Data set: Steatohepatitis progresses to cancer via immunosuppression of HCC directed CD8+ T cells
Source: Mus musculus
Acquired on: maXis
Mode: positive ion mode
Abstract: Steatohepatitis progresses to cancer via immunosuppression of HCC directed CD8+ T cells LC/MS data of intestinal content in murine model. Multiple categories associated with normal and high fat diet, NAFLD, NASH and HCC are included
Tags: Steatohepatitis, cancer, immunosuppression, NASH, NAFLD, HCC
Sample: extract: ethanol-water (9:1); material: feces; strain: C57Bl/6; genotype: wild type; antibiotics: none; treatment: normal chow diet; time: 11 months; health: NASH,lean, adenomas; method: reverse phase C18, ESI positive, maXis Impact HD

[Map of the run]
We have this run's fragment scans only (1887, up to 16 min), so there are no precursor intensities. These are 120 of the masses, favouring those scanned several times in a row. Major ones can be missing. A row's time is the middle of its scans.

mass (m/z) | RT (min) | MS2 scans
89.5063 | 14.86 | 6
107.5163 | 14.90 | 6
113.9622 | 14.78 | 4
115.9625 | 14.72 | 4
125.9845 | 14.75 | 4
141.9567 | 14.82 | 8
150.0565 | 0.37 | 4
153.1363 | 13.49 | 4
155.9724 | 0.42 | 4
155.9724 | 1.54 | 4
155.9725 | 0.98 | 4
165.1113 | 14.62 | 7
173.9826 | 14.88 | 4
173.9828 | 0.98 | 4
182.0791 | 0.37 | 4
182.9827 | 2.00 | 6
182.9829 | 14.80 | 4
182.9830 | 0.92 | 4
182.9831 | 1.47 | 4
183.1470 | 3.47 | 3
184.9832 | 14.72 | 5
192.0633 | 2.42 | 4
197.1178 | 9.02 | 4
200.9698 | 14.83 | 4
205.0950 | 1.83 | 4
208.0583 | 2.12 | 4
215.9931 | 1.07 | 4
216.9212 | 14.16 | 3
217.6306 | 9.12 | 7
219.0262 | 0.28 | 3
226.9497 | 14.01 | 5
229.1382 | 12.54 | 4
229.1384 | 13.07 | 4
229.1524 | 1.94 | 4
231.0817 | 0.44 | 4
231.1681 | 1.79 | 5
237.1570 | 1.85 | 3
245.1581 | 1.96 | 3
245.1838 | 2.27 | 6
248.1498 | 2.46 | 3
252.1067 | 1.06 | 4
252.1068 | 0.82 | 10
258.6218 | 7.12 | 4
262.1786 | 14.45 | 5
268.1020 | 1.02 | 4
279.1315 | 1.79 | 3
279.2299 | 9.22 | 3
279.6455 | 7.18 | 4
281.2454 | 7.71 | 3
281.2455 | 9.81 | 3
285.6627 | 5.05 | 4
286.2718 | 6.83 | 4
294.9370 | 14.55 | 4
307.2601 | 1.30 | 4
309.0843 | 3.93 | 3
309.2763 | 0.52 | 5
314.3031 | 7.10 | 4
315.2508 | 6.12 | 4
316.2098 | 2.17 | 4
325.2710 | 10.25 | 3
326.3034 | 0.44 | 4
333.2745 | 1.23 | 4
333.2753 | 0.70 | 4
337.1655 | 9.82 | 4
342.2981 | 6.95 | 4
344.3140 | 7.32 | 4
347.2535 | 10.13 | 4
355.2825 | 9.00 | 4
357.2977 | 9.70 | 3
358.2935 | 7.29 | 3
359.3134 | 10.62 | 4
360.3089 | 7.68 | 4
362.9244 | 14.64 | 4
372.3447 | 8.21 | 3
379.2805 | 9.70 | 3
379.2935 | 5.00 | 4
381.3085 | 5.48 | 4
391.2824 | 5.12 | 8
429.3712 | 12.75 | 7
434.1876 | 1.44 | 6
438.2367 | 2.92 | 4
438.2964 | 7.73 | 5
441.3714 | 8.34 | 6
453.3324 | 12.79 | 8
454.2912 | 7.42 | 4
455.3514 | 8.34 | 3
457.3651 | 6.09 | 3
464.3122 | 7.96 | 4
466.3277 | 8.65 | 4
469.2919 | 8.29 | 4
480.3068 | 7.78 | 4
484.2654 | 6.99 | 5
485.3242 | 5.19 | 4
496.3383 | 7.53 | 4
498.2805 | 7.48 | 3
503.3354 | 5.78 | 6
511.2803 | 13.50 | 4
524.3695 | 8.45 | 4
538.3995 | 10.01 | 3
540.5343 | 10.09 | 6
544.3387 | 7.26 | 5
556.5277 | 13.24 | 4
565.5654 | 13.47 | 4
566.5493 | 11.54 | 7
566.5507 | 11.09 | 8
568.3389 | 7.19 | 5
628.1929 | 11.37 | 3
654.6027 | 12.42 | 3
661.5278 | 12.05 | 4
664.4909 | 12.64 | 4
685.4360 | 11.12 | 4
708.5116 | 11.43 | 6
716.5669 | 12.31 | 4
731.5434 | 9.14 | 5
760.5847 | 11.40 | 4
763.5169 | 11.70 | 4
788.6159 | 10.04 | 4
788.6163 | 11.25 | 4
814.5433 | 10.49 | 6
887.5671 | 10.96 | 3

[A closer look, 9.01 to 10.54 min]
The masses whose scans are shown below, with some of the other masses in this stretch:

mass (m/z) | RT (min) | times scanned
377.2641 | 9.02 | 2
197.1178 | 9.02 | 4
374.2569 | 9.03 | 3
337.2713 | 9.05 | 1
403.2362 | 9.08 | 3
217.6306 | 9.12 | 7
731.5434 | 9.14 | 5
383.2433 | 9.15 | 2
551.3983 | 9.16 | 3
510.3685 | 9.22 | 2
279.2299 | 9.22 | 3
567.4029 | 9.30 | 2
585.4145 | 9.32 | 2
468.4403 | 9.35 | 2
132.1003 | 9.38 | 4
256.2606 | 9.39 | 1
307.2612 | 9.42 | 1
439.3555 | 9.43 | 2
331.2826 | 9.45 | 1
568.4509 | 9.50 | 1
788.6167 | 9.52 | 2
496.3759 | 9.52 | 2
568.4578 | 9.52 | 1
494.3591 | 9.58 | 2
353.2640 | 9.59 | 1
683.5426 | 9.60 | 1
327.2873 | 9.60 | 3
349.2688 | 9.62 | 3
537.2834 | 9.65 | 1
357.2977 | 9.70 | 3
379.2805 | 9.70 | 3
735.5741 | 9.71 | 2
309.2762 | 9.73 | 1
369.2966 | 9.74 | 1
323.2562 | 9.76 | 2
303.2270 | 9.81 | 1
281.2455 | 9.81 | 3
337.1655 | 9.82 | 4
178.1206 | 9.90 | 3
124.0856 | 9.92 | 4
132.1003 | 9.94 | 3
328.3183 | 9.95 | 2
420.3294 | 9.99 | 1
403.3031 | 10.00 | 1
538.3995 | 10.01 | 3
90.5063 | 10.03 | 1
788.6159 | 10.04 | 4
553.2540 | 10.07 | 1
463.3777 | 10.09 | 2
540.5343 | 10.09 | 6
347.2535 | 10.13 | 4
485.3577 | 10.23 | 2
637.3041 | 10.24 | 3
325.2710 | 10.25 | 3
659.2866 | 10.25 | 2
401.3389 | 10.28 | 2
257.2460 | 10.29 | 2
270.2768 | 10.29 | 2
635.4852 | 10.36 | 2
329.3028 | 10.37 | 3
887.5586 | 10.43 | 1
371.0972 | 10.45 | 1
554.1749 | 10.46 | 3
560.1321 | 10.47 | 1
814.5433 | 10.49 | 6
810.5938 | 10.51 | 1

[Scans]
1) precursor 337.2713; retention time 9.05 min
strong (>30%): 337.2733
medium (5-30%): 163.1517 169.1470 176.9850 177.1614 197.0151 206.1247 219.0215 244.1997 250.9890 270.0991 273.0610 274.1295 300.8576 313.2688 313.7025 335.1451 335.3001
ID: Best ion formula, uncertain: C21H37O3+. A better scan would help confirm this. Much of the strong signal is not assigned to this ion.

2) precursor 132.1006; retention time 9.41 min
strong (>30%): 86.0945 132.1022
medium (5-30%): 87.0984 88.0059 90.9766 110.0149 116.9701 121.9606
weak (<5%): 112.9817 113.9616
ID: Best ion formula, uncertain: C6H14NO2+.

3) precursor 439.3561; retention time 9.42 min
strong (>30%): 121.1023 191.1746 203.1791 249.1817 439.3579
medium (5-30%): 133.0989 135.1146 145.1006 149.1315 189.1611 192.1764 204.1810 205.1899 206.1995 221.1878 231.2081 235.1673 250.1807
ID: Ion formula C30H47O2+; adduct and structure open. A better scan would help confirm this.

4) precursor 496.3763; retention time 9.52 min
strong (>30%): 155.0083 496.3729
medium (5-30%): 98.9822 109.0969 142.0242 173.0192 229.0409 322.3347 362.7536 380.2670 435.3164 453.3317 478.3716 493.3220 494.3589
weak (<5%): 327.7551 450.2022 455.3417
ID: Best ion formula, uncertain: C25H55NO6P+.

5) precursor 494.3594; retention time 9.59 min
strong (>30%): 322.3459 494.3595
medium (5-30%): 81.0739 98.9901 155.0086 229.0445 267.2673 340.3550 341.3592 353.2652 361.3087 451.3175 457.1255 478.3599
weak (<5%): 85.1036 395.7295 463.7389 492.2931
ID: A weak lead: LPE O-20:1, C25H52NO6P, [M+H]+. A better scan would help confirm this. Confidence 0.54.
Fragment ions:
- 155.0086 C3H8O5P+
- 267.2673 C18H35O+
- 322.3459 C22H44N+
- 340.3550 C22H46NO+
- 361.3087 C24H41O2+
- 451.3175 C23H48O6P+ (C2H5N lost)
- 494.3595 precursor

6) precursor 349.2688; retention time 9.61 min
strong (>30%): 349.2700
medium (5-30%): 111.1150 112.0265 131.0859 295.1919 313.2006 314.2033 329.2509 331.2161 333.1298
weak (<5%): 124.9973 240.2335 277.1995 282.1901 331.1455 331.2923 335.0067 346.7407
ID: Best ion formula, uncertain: C20H38NaO3+. Another ion of the same compound would help confirm this.

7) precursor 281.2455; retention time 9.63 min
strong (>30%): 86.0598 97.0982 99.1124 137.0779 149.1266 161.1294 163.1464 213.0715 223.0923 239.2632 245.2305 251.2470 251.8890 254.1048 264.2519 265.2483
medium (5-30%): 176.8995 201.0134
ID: Ion formula C18H33O2+; adduct and structure open. A better scan would help confirm this. Much of the strong signal is not assigned to this ion.

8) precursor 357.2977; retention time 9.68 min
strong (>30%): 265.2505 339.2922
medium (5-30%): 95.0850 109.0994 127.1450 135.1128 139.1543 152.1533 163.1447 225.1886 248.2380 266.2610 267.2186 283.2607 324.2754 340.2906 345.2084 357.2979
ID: C21H41O4+; most likely C21H40O4 as [M+H]+. No structure assigned. Confidence 0.82. Class: Glycerolipids.
Fragment ions:
- 95.0850 C7H11+
- 109.0994 C8H13+
- 265.2505 C18H33O+ (C3H8O3 lost)
- 283.2607 C18H35O2+ (C3H6O2 lost)
- 339.2922 C21H39O3+ (H2O lost)
- 357.2979 precursor

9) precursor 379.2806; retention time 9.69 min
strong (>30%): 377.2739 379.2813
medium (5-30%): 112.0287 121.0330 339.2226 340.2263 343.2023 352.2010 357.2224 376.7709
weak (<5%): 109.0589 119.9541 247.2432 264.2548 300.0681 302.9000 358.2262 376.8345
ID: Elutes with scan 8, and together they fit one molecule, C21H40O4, as [M+H]+ there and [M+Na]+ here. So this ion is probably C21H40NaO4+.

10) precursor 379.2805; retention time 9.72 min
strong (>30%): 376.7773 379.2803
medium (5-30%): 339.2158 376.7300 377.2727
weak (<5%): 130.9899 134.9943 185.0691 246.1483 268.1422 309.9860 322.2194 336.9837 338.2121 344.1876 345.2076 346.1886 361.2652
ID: Elutes with scan 8, and together they fit one molecule, C21H40O4, as [M+H]+ there and [M+Na]+ here. The ion is then C21H40NaO4+.

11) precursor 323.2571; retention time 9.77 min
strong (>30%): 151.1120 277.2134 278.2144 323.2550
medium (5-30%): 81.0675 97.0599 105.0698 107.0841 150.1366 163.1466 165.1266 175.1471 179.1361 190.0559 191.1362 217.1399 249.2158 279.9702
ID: C20H35O3+; most likely C20H34O3 as [M+H]+. No structure assigned. Confidence 0.75.
Fragment ions:
- 105.0698 C8H9+
- 107.0841 C8H11+
- 151.1120 C10H15O+
- 163.1466 C12H19+
- 165.1266 C11H17O+
- 175.1471 C13H19+
- 277.2134 C18H29O2+ (C2H6O lost)
- 323.2550 precursor

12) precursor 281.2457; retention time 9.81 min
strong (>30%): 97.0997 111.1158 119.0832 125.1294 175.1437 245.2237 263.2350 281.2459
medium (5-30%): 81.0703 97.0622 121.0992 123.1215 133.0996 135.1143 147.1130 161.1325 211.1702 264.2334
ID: Best ion formula, uncertain: C18H33O2+.

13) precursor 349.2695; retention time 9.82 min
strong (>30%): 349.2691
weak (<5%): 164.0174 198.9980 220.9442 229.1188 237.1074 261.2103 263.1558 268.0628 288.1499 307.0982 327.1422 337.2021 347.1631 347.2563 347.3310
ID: Ion formula C20H38NaO3+; adduct and structure open. Another ion of the same compound would help confirm this.

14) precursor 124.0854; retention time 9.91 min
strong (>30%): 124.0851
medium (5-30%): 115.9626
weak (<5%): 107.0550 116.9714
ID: Likely inorganic or metal-containing ion. Confidence 0.80.

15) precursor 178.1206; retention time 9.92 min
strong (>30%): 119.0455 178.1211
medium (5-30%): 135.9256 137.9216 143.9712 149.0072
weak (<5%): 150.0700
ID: Ion formula C11H16NO+; adduct and structure open. A better scan would help confirm this.

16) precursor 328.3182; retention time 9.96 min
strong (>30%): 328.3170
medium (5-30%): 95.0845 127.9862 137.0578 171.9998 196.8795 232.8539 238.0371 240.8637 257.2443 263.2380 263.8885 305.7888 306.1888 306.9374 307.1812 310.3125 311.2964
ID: Ion formula C20H42NO2+; adduct and structure open. A better scan would help confirm this.

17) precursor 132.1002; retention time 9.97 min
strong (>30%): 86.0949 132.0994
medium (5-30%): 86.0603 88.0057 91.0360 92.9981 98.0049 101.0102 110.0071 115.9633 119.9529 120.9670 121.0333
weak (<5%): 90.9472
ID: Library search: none. No confident formula. Neutral losses: CH2O2 to 86.0949. Fragments with one fitting formula: 86.0949 C5H12N+, 86.0603 C4H8NO+.

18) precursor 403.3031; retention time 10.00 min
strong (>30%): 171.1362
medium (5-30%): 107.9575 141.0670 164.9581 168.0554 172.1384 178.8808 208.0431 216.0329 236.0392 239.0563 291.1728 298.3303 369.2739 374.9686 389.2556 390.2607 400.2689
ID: Best ion formula, uncertain: C22H43O6+. A better scan would help confirm this. Much of the strong signal is not assigned to this ion.

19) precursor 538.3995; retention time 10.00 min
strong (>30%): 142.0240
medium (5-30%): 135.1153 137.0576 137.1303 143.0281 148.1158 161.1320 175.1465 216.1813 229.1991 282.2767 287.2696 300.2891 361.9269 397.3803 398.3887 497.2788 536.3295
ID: Best ion formula, uncertain: C31H57NO4P+. Much of the strong signal is not assigned to this ion.

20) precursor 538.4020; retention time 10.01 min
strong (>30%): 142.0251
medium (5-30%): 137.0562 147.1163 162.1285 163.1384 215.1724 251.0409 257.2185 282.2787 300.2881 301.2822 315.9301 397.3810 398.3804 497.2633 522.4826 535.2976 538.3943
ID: [M+H]+ of C31H56NO4P; a weak lead is CCC(CCC(C)C1CCC2C3CC=C4CC(OP(=O)(O)OCCN)CCC4(C)C3CCC12C)C(C)C or something close to it. A better scan would help confirm this. Confidence 0.69.
Fragment ions:
- 142.0251 C2H9NO4P+
- 147.1163 C11H15+
- 162.1285 C11H16N+
- 282.2787 C18H36NO+
- 397.3810 C29H49+
- 398.3804 C28H48N+
Structure candidates, most likely first:
- CCC(CCC(C)C1CCC2C3CC=C4CC(OP(=O)(O)OCCN)CCC4(C)C3CCC12C)C(C)C as [M+H]+, p=0.34
- C=COP(=O)(OCC)OC1CCC2(C)C(=CCC3C2CCC2(C)C(C(C)CCCC(C)C)CCC32)C1 as [M+NH4]+, p=0.06
- not listed, p=0.60

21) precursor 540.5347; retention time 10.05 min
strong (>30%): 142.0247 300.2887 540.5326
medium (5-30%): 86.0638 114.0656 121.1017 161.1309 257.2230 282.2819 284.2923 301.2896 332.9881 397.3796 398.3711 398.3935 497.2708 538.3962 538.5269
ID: Best ion formula, uncertain: C34H70NO3+. A better scan would help confirm this.

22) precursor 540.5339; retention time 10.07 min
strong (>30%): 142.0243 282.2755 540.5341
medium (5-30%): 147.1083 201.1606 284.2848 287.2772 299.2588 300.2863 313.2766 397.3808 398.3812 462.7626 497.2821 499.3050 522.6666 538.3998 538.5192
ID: Best ion formula, uncertain: C34H70NO3+. A better scan would help confirm this. Much of the strong signal is not assigned to this ion.

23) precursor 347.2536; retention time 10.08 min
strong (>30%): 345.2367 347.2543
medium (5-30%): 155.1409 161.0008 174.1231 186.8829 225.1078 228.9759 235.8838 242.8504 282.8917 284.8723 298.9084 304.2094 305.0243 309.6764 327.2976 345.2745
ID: Best ion formula, uncertain: C20H36NaO3+. A better scan would help confirm this.

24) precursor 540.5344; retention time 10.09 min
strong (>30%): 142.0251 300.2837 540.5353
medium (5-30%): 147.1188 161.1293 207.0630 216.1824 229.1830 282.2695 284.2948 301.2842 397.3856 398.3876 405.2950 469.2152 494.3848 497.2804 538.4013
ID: Best ion formula, uncertain: C34H70NO3+. A better scan would help confirm this. Much of the strong signal is not assigned to this ion.

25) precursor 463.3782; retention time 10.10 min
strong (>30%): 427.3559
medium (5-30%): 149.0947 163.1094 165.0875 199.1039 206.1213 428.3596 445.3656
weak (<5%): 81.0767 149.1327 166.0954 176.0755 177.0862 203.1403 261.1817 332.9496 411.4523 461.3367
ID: Best ion formula, uncertain: C29H51O4+. Confidence 0.57.
Fragment ions:
- 149.0947 C10H13O+
- 149.1327 C11H17+
- 427.3559 C29H47O2+ (2 H2O lost)
- 445.3656 C29H49O3+ (H2O lost)

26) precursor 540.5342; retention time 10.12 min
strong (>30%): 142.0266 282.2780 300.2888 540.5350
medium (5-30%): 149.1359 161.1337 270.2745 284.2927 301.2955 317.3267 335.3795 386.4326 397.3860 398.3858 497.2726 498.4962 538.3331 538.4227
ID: Best ion formula, uncertain: C34H70NO3+. A better scan would help confirm this. Confidence 0.86.
Fragment ions:
- 161.1337 C12H17+
- 282.2780 C18H36NO+
- 284.2927 C18H38NO+
- 300.2888 C18H38NO2+
- 540.5350 precursor

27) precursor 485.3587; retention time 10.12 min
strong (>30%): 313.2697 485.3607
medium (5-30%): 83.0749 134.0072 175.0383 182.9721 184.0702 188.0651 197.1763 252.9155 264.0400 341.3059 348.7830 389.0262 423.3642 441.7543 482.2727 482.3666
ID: Best ion formula, uncertain: C31H49O4+. A better scan would help confirm this.

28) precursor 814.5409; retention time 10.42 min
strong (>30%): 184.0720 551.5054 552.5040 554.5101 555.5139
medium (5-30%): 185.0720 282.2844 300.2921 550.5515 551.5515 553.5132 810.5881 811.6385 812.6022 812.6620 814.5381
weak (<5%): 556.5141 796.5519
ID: A weak lead: PI-Cer 34:0;O4, C40H80NO13P, [M+H]+. A better scan would help confirm this. Confidence 0.53.
Fragment ions:
- 184.0720 C5H15NO4P+
- 300.2921 C18H38NO2+
- 551.5054 C35H67O4+
- 814.5381 precursor

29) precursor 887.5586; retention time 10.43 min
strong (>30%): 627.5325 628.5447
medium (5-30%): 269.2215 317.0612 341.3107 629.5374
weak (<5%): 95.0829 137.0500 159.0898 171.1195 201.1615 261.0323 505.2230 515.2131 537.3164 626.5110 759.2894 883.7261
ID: C47H84O13P+; most likely C47H83O13P as [M+H]+. No structure assigned. Confidence 0.91. Class: Glycerophospholipids.

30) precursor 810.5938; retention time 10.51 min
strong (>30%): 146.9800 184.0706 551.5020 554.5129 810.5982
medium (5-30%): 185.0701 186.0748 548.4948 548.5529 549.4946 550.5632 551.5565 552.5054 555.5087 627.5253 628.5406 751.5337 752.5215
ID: Ion formula C46H85NO8P+; adduct and structure open. Confidence 0.92. Class: Glycerophospholipids. A better scan would help confirm this.
Fragment ions:
- 549.4946 C32H70O4P+
- 551.5020 C35H67O4+
- 551.5565 C40H71+
- 554.5129 C34H68NO4+
- 751.5337 C43H76O8P+ (C3H9N lost)
- 752.5215 C42H75NO8P+ (C4H10 lost)
- 810.5982 precursor

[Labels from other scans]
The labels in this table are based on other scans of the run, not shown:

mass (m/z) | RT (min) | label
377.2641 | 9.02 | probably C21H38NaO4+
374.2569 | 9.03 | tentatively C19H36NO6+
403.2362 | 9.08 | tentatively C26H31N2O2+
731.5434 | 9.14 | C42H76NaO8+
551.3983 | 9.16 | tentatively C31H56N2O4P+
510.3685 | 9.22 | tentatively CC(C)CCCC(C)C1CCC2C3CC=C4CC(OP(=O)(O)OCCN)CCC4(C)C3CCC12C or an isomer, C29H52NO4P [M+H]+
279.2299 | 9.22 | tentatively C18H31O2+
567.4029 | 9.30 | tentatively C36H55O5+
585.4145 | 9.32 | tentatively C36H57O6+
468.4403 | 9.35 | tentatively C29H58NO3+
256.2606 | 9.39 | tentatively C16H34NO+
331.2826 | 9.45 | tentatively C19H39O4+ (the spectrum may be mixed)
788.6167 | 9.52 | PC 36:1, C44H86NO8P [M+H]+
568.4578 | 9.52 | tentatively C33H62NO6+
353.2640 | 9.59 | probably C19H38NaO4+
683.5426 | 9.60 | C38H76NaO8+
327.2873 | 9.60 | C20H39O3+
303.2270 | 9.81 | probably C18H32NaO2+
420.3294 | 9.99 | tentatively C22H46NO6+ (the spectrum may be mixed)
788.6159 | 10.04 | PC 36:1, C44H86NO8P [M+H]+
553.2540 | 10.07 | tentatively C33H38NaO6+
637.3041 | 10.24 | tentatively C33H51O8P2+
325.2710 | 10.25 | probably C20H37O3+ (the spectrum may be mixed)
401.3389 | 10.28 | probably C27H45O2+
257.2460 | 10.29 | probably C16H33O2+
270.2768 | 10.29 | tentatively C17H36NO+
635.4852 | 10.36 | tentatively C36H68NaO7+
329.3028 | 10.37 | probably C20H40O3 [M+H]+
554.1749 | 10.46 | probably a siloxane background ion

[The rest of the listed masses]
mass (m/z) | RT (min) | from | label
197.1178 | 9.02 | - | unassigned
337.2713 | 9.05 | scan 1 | tentatively C21H37O3+ (the spectrum may be mixed)
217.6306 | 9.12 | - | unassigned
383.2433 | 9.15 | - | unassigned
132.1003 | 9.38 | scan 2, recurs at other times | tentatively C6H14NO2+ (perhaps background, or a peak's tail)
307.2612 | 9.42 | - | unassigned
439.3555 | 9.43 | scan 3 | probably C30H47O2+
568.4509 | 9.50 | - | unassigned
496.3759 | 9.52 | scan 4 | tentatively C25H55NO6P+
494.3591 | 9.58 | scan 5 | tentatively LPE O-20:1, C25H52NO6P [M+H]+
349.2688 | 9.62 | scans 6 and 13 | tentatively C20H38NaO3+
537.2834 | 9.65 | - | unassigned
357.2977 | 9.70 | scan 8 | probably C21H40O4 [M+H]+
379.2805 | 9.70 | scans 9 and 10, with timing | probably [M+Na]+ of the molecule that gives 357.2977 (C21H40O4)
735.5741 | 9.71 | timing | probably [2M+Na]+ of the molecule that gives 357.2977 (C21H40O4)
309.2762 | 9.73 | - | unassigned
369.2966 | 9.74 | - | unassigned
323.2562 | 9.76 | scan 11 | probably C20H34O3 [M+H]+
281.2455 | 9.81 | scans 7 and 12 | probably C18H33O2+ (the spectrum may be mixed)
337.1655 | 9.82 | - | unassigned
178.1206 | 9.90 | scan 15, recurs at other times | probably C11H16NO+ (perhaps background, or a peak's tail)
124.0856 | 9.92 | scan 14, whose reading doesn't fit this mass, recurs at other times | unassigned (perhaps background, or a peak's tail)
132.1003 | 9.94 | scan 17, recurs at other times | unassigned (perhaps background, or a peak's tail)
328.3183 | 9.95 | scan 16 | probably C20H42NO2+
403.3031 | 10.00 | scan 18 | tentatively C22H43O6+ (the spectrum may be mixed)
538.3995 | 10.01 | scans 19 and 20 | tentatively CCC(CCC(C)C1CCC2C3CC=C4CC(OP(=O)(O)OCCN)CCC4(C)C3CCC12C)C(C)C or an isomer, C31H56NO4P [M+H]+
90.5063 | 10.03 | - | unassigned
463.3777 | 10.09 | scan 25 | tentatively C29H51O4+
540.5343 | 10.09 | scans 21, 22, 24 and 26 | tentatively C34H70NO3+
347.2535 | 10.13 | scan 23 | tentatively C20H36NaO3+
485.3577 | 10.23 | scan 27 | tentatively C31H49O4+
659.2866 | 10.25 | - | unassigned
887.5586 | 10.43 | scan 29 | probably C47H83O13P [M+H]+
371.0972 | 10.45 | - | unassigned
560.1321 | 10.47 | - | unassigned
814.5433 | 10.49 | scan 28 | tentatively PI-Cer 34:0;O4, C40H80NO13P [M+H]+
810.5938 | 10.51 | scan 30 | probably C46H85NO8P+

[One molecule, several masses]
- At 9.70 min, 3 masses probably come from one molecule, C21H40O4: 357.2977 [M+H]+, 379.2805 [M+Na]+ and 735.5741 [2M+Na]+.